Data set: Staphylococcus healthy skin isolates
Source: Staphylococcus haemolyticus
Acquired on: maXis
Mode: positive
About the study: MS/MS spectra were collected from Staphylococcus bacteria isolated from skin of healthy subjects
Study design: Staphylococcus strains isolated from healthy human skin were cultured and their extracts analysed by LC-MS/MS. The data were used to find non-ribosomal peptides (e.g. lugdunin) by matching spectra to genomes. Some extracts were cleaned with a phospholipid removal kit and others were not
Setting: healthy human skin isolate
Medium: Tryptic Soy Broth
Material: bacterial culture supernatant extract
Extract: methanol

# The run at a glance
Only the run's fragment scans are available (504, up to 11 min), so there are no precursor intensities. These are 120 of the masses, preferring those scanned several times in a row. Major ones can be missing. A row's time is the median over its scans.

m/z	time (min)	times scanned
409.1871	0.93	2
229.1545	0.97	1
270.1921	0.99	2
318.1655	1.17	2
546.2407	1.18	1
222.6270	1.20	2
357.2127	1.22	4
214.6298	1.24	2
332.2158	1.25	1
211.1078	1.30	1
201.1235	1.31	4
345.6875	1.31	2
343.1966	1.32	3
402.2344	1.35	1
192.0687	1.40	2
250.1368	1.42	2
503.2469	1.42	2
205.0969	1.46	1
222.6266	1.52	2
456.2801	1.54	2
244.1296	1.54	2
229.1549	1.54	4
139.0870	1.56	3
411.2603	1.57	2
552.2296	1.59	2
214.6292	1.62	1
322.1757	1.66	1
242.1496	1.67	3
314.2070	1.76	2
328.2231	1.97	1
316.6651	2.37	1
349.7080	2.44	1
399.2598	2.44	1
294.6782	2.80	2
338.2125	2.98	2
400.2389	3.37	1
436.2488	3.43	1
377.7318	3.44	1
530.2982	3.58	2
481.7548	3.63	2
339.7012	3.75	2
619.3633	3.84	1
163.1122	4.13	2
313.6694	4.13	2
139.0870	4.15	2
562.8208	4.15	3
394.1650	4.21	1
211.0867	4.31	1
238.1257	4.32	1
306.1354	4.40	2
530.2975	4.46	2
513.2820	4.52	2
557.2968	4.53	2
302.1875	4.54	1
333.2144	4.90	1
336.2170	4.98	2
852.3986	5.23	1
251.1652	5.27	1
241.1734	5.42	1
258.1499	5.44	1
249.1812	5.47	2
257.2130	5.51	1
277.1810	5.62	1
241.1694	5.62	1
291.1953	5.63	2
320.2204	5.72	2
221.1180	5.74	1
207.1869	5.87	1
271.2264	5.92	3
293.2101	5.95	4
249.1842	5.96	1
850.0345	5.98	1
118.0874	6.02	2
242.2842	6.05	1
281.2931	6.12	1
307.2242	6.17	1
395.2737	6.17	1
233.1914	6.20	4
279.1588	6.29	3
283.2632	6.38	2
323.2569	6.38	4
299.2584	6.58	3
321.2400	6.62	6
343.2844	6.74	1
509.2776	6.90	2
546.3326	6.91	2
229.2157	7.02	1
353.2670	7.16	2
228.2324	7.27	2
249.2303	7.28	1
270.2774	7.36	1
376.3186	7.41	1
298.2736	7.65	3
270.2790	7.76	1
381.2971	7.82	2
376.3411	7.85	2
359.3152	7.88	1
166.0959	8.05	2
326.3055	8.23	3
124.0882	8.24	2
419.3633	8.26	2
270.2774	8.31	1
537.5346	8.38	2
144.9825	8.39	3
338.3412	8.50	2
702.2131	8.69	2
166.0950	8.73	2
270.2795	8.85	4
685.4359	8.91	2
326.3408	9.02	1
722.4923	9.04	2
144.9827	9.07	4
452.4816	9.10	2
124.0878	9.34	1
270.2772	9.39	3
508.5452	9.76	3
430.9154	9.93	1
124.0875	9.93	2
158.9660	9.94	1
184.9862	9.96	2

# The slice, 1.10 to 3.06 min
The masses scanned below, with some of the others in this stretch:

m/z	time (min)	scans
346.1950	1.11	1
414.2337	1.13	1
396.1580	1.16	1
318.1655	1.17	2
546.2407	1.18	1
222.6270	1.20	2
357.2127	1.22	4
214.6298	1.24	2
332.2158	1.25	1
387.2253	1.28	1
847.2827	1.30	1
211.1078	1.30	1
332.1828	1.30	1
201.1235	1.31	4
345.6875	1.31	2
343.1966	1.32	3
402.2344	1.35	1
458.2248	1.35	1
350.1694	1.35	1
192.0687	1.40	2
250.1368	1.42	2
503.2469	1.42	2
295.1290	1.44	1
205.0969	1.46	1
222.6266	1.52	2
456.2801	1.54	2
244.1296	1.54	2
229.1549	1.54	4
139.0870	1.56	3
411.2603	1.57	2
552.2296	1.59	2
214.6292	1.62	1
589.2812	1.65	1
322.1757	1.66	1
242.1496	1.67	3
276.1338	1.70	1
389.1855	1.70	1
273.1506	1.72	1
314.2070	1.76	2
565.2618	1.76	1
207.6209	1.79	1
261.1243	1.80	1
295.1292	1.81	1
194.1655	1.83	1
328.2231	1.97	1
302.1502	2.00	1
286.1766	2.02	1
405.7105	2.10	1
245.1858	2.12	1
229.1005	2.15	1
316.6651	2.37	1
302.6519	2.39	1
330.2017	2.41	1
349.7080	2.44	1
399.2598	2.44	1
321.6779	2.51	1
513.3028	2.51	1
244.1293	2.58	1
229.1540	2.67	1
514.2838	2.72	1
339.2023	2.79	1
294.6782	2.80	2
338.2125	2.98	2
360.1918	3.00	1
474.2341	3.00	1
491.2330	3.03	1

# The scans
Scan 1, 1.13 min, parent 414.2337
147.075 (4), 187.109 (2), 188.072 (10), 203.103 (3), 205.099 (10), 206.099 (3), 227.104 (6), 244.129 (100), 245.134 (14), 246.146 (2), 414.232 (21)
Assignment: C18H32N5O6+; most likely C18H31N5O6 as [M+H]+. No structure assigned.
Fragment ions: 147.075 C5H11N2O3+; 188.072 C11H10NO2+; 244.129 C10H18N3O4+; 414.232 C18H32N5O6+ (precursor)
Candidates for C18H31N5O6 [M+H]+, with the chance of each: CC(N)C(=O)NC(C(=O)N1CCCC1C(=O)NC(CCC(N)=O)C(=O)O)C(C)C (in silico) 0.06; CCC(C)C(NC(=O)CN)C(=O)N1CCCC1C(=O)NC(CCC(N)=O)C(=O)O (in silico) 0.06; CC(C)CC(NC(=O)CN)C(=O)N1CCCC1C(=O)NC(CCC(N)=O)C(=O)O (in silico) 0.04; something else 0.84

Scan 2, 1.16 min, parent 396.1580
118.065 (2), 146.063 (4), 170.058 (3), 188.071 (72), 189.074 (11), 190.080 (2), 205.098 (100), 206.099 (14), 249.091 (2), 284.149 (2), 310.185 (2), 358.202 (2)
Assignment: Ranked ion formulas (unconfirmed): C18H26N3O5S+ 0.18. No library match.

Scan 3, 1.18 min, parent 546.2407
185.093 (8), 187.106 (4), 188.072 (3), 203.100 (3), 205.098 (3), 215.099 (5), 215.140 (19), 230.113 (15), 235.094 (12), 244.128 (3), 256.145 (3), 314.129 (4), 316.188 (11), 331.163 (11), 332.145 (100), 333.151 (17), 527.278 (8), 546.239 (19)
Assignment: C22H36N5O11+; most likely C22H35N5O11 as [M+H]+. No structure assigned.
Fragment ions: 185.093 C8H13N2O3+; 215.099 C4H15N4O6+; 215.140 C10H19N2O3+; 230.113 C9H16N3O4+; 546.239 C22H36N5O11+ (precursor)
Candidates for C22H35N5O11 [M+H]+, with the chance of each: CC(C)C(NC(=O)C(N)CC(=O)O)C(=O)N1CCCC1C(=O)NC(CO)C(=O)NC(CCC(=O)O)C(=O)O (in silico) 0.11; CC(C)C(N)C(=O)NC(CC(=O)O)C(=O)N1CCCC1C(=O)NC(CO)C(=O)NC(CCC(=O)O)C(=O)O (in silico) 0.04; something else 0.85

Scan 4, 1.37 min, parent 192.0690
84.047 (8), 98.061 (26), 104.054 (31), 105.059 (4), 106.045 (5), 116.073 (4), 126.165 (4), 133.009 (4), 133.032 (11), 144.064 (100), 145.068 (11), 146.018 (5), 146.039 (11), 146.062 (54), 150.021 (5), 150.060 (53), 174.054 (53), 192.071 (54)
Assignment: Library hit: N-acetyl-dl-methionine; C7H13NO3S; [M+H]+; CSCCC(N=C(C)O)C(=O)O.
Fragment ions: 98.061 C5H8NO+ loss of C2H6O2S; 104.054 C4H10NS+ loss of C3H4O3; 133.032 C5H9O2S+ (piece *C(CCSC)C(=O)O); 144.064 C6H10NO3+ loss of CH4S; 146.062 C6H12NOS+ loss of CH2O2; 150.060 C5H12NO2S+ loss of C2H2O; 192.071 C7H14NO3S+ (precursor)

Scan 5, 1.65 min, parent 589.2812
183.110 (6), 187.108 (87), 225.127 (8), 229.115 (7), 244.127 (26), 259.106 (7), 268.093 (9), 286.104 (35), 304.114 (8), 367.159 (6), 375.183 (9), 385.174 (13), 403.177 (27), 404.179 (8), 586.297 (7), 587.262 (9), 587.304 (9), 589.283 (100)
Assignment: Tentative composition C24H41N6O11+.
Fragment ions: 183.110 C4H15N4O4+; 187.108 C8H15N2O3+; 225.127 C16H17O+; 229.115 C5H17N4O6+; 268.093 C11H14N3O5+; 589.283 C24H41N6O11+ (precursor)

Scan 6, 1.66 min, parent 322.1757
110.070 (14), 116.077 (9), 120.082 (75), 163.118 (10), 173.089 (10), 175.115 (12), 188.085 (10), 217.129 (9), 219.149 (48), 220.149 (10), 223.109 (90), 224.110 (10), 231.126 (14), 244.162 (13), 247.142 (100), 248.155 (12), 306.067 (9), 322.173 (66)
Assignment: Tentative composition C16H24N3O4+.
Fragment ions: 110.070 C5H8N3+; 120.082 C8H10N+; 219.149 C13H19N2O+; 223.109 C11H15N2O3+ loss of C5H9NO; 247.142 C14H19N2O2+ loss of C2H5NO2; 322.173 C16H24N3O4+ (precursor)
Candidates for C16H23N3O4 [M+H]+, with the chance of each: Val-Phe-Gly, CC(C)C(N)C(=O)NC(Cc1ccccc1)C(=O)NCC(=O)O 0.17; Phe-Val-Gly, CC(C)C(NC(=O)C(N)Cc1ccccc1)C(=O)NCC(=O)O 0.12; CCCC(N)C(=O)NC(Cc1ccccc1)C(=O)NCC(=O)O (in silico) 0.05; something else 0.66

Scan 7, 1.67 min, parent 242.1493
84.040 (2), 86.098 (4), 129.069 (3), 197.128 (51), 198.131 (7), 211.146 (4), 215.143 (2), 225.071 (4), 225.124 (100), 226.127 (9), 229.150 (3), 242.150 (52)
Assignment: Likely CC(C)CC1NC(=O)C(CCC(N)=O)NC1=O or a close isomer (C11H19N3O3, [M+H]+). Likely class: Carboxylic acids and derivatives.
Fragment ions: 197.128 C10H17N2O2+ loss of CH3NO; 225.124 C11H17N2O3+ loss of NH3; 242.150 C11H20N3O3+ (precursor)

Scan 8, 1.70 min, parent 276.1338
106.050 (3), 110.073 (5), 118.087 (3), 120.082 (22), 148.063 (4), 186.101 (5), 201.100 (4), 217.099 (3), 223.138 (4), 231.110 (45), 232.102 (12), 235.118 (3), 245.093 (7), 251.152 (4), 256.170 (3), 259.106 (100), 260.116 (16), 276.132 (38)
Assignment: Tentatively Cyclo(S-Phe-S-Gln), NC(=O)CCC1NC(=O)C(Cc2ccccc2)NC1=O or a related isomer (C14H17N3O3, [M+H]+). Likely class: Carboxylic acids and derivatives.
Fragment ions: 120.082 C8H10N+; 186.101 C11H12N3+ loss of C3H6O3; 201.100 C12H13N2O+ loss of C2H5NO2; 231.110 C13H15N2O2+ loss of CH3NO; 245.093 C13H13N2O3+ loss of CH5N; 259.106 C14H15N2O3+ loss of NH3; 276.132 C14H18N3O3+ (precursor)

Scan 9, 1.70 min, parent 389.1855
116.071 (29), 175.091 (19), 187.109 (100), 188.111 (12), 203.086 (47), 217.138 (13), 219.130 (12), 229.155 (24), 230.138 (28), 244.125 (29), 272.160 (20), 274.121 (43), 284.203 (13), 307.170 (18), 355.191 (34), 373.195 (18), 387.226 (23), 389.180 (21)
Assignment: C16H29N4O5S+; most likely C16H28N4O5S as [M+H]+. No structure assigned. A better scan would help confirm this.
Fragment ions: 116.071 C5H10NO2+; 175.091 C7H15N2OS+; 217.138 C10H21N2OS+; 229.155 C11H21N2O3+; 230.138 C11H20NO4+; 272.160 C12H22N3O4+; 307.170 C13H27N2O4S+ loss of C3H2N2O; 389.180 C16H29N4O5S+ (precursor)

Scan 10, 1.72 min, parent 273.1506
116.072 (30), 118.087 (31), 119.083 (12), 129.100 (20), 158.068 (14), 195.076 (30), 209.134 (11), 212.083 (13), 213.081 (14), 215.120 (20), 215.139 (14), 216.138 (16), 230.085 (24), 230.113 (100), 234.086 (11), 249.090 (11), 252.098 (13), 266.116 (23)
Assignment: Losses from the precursor: CH2O2 + H2O to 209.134. Low-mass fragments fit 118.087 C5H12NO2+. No formula scored well. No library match.

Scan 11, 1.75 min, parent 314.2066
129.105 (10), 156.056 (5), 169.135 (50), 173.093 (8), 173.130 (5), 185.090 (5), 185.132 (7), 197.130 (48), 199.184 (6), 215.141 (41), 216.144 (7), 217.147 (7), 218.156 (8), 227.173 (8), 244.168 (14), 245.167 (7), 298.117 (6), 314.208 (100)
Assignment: C15H28N3O4+; most likely C15H27N3O4 as [M+H]+. No structure assigned. A better scan would help confirm this.
Fragment ions: 156.056 C9H6N3+; 169.135 C9H17N2O+; 173.093 C7H13N2O3+; 173.130 C8H17N2O2+; 185.090 C8H13N2O3+; 185.132 C14H17+; 197.130 C10H17N2O2+; 215.141 C10H19N2O3+ loss of C5H9NO; 227.173 C12H23N2O2+ loss of C3H5NO2; 314.208 C15H28N3O4+ (precursor)
Candidates for C15H27N3O4 [M+H]+, with the chance of each: Pro-Val-Val, CC(C)C(NC(=O)C(NC(=O)C1CCCN1)C(C)C)C(=O)O 0.47; Val-Pro-Val, CC(C)C(N)C(=O)N1CCCC1C(=O)NC(C(=O)O)C(C)C 0.04; something else 0.49

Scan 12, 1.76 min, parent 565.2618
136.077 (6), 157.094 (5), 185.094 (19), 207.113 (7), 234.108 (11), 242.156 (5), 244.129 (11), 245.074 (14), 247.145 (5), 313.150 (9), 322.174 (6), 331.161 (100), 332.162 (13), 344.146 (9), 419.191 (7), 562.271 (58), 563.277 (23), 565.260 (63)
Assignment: C25H37N6O9+; most likely C25H36N6O9 as [M+H]+. No structure assigned. Likely class: Polypeptides.
Fragment ions: 136.077 C8H10NO+; 207.113 C11H15N2O2+; 234.108 C8H16N3O5+; 242.156 C16H20NO+; 244.129 C10H18N3O4+; 247.145 C14H19N2O2+; 565.260 C25H37N6O9+ (precursor)

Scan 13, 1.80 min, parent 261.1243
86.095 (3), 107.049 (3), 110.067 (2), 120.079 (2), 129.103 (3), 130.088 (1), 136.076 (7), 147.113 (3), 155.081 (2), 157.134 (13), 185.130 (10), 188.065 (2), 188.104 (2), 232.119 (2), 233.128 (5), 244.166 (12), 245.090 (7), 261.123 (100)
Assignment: The ion is C14H17N2O3+.

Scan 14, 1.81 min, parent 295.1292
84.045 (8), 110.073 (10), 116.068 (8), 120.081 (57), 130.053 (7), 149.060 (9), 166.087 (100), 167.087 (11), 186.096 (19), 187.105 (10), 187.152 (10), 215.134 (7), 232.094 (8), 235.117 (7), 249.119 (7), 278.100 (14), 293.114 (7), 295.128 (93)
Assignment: [M+H]+ of C14H18N2O5. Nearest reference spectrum Glutamylphenylalanine, NC(CCC(=O)NC(Cc1ccccc1)C(=O)O)C(=O)O; the fit is partial, so an isomer is as likely.
Fragment ions: 84.045 C4H6NO+; 120.081 C8H10N+; 149.060 C9H9O2+; 166.087 C9H12NO2+; 232.094 C13H14NO3+ loss of CH5NO2; 278.100 C14H16NO5+ loss of NH3; 295.128 C14H19N2O5+ (precursor)

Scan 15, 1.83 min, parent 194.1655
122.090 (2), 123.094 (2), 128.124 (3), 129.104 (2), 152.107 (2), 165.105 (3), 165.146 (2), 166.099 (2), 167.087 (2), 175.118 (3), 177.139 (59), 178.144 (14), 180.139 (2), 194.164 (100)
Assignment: Losses from the precursor: NH3 to 177.139. Ranked ion formulas (unconfirmed): C11H20N3+ 0.73. The first would be C11H19N3 as [M+H]+. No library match.

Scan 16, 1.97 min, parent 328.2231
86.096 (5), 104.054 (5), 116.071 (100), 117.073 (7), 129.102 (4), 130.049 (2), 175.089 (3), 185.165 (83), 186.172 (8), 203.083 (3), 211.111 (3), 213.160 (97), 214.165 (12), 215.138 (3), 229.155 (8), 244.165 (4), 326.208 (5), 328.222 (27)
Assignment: C16H30N3O4+; most likely C16H29N3O4 as [M+H]+. No structure assigned. Likely class: Carboxylic acids and derivatives.
Fragment ions: 86.096 C5H12N+; 116.071 C5H10NO2+; 185.165 C10H21N2O+; 213.160 C11H21N2O2+; 229.155 C11H21N2O3+ loss of C5H9NO; 244.165 C11H22N3O3+ loss of C5H8O; 328.222 C16H30N3O4+ (precursor)
Candidates for C16H29N3O4 [M+H]+, with the chance of each: Val-Leu-Pro, CC(C)CC(NC(=O)C(N)C(C)C)C(=O)N1CCCC1C(=O)O 0.29; Val-Ile-Pro, CCC(C)C(NC(=O)C(N)C(C)C)C(=O)N1CCCC1C(=O)O 0.14; Ile-Val-Pro, CCC(C)C(N)C(=O)NC(C(=O)N1CCCC1C(=O)O)C(C)C 0.06; Leu-Val-Pro, CC(C)CC(N)C(=O)NC(C(=O)N1CCCC1C(=O)O)C(C)C 0.05; something else 0.46

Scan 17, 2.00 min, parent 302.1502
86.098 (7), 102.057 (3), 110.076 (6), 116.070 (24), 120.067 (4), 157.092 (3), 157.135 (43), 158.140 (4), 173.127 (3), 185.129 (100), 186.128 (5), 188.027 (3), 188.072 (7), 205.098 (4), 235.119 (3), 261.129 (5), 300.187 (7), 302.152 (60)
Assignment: Ranked ion formulas (unconfirmed): C16H20N3O3+ 0.61. The first would be C16H19N3O3 as [M+H]+. Under C16H20N3O3+: fragment formulas: 205.098 C11H13N2O2+, 188.072 C11H10NO2+, 186.128 C13H16N+, 116.070 C5H10NO2+, 86.098 C5H12N+. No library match.

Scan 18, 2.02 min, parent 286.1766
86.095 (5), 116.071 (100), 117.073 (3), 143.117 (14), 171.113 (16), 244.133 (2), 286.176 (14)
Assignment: C13H24N3O4+; most likely C13H23N3O4 as [M+H]+. No structure assigned.
Fragment ions: 86.095 C5H12N+; 116.071 C5H10NO2+; 143.117 C7H15N2O+; 171.113 C8H15N2O2+; 286.176 C13H24N3O4+ (precursor)
Candidates for C13H23N3O4 [M+H]+, with the chance of each: Gly-Leu-Pro, CC(C)CC(NC(=O)CN)C(=O)N1CCCC1C(=O)O 0.14; Ala-Val-Pro, CC(N)C(=O)NC(C(=O)N1CCCC1C(=O)O)C(C)C 0.09; Gly-Ile-Pro, CCC(C)C(NC(=O)CN)C(=O)N1CCCC1C(=O)O 0.06; CC(C)CC(N)C(=O)NCC(=O)N1CCCC1C(=O)O 0.06; Val-Ala-Pro, CC(NC(=O)C(N)C(C)C)C(=O)N1CCCC1C(=O)O 0.03; something else 0.62

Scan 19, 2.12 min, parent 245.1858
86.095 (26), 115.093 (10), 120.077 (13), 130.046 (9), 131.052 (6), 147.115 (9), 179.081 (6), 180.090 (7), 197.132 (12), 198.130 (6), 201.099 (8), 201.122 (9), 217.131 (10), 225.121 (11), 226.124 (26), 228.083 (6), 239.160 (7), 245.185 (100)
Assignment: The ion is C12H25N2O3+. A better scan would help confirm this.

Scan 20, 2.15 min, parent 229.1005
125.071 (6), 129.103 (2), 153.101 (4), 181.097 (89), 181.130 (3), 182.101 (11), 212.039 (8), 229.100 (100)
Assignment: Tentatively cyclo(methionylpropyl), CSCCC1NC(=O)C2CCCN2C1=O or a related isomer (C10H16N2O2S, [M+H]+).
Fragment ions: 125.071 C6H9N2O+; 153.101 C8H13N2O+ loss of C2H4OS; 181.097 C9H13N2O2+ loss of CH4S; 229.100 C10H17N2O2S+ (precursor)

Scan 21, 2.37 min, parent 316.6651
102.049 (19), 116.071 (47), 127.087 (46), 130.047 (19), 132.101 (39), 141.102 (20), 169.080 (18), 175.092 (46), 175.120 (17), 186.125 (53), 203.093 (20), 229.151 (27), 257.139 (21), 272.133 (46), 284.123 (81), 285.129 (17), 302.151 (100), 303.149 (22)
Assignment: Low-mass fragments fit 116.071 C5H10NO2+. No formula scored well. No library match.

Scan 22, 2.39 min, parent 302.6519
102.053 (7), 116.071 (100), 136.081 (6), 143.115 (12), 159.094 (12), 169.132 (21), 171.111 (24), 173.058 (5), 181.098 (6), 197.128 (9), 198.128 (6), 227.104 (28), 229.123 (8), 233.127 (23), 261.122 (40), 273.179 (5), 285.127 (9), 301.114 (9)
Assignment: Low-mass fragments fit 102.053 C4H8NO2+. No formula scored well. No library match.

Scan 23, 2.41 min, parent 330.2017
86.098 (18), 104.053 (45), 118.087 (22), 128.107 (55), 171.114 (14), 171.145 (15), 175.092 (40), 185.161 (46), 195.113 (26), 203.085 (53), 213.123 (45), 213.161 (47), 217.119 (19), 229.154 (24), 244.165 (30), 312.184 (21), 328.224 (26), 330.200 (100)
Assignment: C15H28N3O5+; most likely C15H27N3O5 as [M+H]+. No structure assigned.
Fragment ions: 86.098 C5H12N+; 118.087 C5H12NO2+; 128.107 C7H14NO+; 171.114 C8H15N2O2+; 195.113 C10H15N2O2+; 213.123 C10H17N2O3+; 213.161 C11H21N2O2+; 217.119 C9H17N2O4+; 229.154 C11H21N2O3+; 244.165 C11H22N3O3+ loss of C4H6O2; 330.200 C15H28N3O5+ (precursor)

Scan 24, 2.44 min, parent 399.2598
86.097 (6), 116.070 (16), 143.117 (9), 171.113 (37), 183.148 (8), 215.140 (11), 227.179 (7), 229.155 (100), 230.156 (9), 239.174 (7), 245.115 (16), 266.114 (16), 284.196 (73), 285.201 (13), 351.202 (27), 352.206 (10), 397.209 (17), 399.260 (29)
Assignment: C19H35N4O5+; most likely C19H34N4O5 as [M+H]+. No structure assigned.
Fragment ions: 86.097 C5H12N+; 116.070 C5H10NO2+; 143.117 C7H15N2O+; 171.113 C8H15N2O2+; 183.148 C10H19N2O+; 215.140 C10H19N2O3+; 227.179 C17H23+; 229.155 C11H21N2O3+; 245.115 C10H17N2O5+; 284.196 C14H26N3O3+; 351.202 C17H27N4O4+; 399.260 C19H35N4O5+ (precursor)

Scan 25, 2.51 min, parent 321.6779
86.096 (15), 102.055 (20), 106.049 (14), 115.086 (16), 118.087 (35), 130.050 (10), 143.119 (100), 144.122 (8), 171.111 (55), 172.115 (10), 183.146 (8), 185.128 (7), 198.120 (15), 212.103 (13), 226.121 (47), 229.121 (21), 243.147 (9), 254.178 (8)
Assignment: Low-mass fragments fit 118.087 C5H12NO2+, 115.086 C5H11N2O+, 106.049 C3H8NO3+, 102.055 C4H8NO2+, 86.096 C5H12N+. No formula scored well. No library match.

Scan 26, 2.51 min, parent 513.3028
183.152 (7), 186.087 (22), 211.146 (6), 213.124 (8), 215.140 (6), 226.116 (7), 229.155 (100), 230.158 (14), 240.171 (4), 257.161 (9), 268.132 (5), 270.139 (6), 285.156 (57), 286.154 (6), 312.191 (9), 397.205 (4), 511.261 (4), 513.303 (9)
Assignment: C23H41N6O7+; most likely C23H40N6O7 as [M+H]+. No structure assigned.
Fragment ions: 186.087 C7H12N3O3+; 213.124 C10H17N2O3+; 226.116 C5H16N5O5+; 229.155 C11H21N2O3+; 240.171 C12H22N3O2+; 257.161 C11H21N4O3+; 270.139 C7H20N5O6+; 285.156 C12H21N4O4+; 286.154 C11H20N5O4+; 312.191 C15H26N3O4+; 513.303 C23H41N6O7+ (precursor)

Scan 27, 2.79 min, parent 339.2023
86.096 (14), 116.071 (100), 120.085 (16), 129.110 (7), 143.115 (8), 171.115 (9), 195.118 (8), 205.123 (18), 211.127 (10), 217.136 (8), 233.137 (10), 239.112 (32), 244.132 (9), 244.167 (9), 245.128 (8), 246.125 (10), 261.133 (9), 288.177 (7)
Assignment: Tentative composition C16H27N4O4+. A better scan would help confirm this.
Fragment ions: 86.096 C5H12N+; 116.071 C5H10NO2+; 171.115 C13H15+; 205.123 C13H17O2+; 217.136 C13H17N2O+; 239.112 C10H15N4O3+; 244.132 C15H18NO2+; 245.128 C14H17N2O2+; 246.125 C13H16N3O2+; 261.133 C13H17N4O2+

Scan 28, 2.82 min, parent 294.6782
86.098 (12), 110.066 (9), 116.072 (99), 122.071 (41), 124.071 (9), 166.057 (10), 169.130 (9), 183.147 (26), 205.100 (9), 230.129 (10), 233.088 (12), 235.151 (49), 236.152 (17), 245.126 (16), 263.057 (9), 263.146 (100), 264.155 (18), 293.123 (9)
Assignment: Low-mass fragments fit 86.098 C5H12N+. No formula scored well. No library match.

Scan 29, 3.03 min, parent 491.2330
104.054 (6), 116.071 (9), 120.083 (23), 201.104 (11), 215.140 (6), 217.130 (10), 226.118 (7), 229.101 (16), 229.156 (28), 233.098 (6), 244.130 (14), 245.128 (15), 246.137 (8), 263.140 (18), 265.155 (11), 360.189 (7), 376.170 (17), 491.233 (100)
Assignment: Tentative composition C24H35N4O5S+.
Fragment ions: 104.054 C4H10NS+; 116.071 C5H10NO2+; 120.083 C5H14NS+; 215.140 C10H19N2O3+; 217.130 C8H17N4O3+; 226.118 C10H16N3O3+; 244.130 C10H18N3O4+; 245.128 C14H17N2O2+; 360.189 C19H26N3O4+; 376.170 C19H26N3O3S+; 491.233 C24H35N4O5S+ (precursor)

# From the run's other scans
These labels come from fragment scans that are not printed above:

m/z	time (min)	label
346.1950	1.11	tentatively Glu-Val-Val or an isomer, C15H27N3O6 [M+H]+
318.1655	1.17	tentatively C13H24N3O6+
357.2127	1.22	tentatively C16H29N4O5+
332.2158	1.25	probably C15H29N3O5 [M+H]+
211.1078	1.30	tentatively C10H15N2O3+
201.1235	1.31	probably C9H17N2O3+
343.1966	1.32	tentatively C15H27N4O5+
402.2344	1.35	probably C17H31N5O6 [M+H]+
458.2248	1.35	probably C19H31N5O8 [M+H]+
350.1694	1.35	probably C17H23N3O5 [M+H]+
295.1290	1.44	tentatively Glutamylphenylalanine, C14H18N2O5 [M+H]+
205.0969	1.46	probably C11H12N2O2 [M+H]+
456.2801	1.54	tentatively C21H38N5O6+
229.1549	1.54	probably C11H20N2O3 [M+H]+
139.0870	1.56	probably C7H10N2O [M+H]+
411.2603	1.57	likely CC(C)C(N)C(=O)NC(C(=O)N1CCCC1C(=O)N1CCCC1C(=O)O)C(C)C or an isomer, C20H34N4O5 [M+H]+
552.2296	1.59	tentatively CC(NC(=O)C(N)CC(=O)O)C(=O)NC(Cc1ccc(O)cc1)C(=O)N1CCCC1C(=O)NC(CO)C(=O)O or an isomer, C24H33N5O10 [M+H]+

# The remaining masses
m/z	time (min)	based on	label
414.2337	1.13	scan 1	probably C18H31N5O6 [M+H]+
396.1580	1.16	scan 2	unlabelled
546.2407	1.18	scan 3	probably C22H35N5O11 [M+H]+
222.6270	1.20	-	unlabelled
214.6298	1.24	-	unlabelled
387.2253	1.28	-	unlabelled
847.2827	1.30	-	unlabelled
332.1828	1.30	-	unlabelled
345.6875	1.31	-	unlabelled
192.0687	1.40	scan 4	putatively N-acetyl-dl-methionine, C7H13NO3S [M+H]+
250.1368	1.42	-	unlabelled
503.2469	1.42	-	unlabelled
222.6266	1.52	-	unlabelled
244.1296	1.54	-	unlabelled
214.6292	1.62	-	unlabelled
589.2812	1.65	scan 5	tentatively C24H41N6O11+
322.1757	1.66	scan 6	tentatively C16H24N3O4+
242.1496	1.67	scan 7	likely CC(C)CC1NC(=O)C(CCC(N)=O)NC1=O or an isomer, C11H19N3O3 [M+H]+
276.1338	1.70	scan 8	tentatively Cyclo(S-Phe-S-Gln) or an isomer, C14H17N3O3 [M+H]+
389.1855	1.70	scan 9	probably C16H28N4O5S [M+H]+
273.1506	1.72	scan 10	unlabelled
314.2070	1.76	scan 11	probably C15H27N3O4 [M+H]+
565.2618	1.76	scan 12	probably C25H36N6O9 [M+H]+
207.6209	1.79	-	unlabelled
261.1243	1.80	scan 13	probably C14H17N2O3+
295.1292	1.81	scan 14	tentatively Glutamylphenylalanine or an isomer, C14H18N2O5 [M+H]+
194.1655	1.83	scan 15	unlabelled
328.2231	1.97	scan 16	probably C16H29N3O4 [M+H]+
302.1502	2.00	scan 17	unlabelled
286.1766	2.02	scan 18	probably C13H23N3O4 [M+H]+
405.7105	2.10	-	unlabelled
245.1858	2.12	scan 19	probably C12H25N2O3+
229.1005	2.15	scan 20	tentatively cyclo(methionylpropyl) or an isomer, C10H16N2O2S [M+H]+
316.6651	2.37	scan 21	unlabelled
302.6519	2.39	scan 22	unlabelled
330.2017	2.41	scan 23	probably C15H27N3O5 [M+H]+
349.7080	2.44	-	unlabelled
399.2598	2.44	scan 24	probably C19H34N4O5 [M+H]+
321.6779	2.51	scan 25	unlabelled
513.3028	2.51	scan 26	probably C23H40N6O7 [M+H]+
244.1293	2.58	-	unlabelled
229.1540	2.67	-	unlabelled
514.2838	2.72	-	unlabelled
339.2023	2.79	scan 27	tentatively C16H27N4O4+
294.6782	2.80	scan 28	unlabelled
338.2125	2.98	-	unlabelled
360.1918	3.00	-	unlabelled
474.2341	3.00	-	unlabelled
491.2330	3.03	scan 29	tentatively C24H35N4O5S+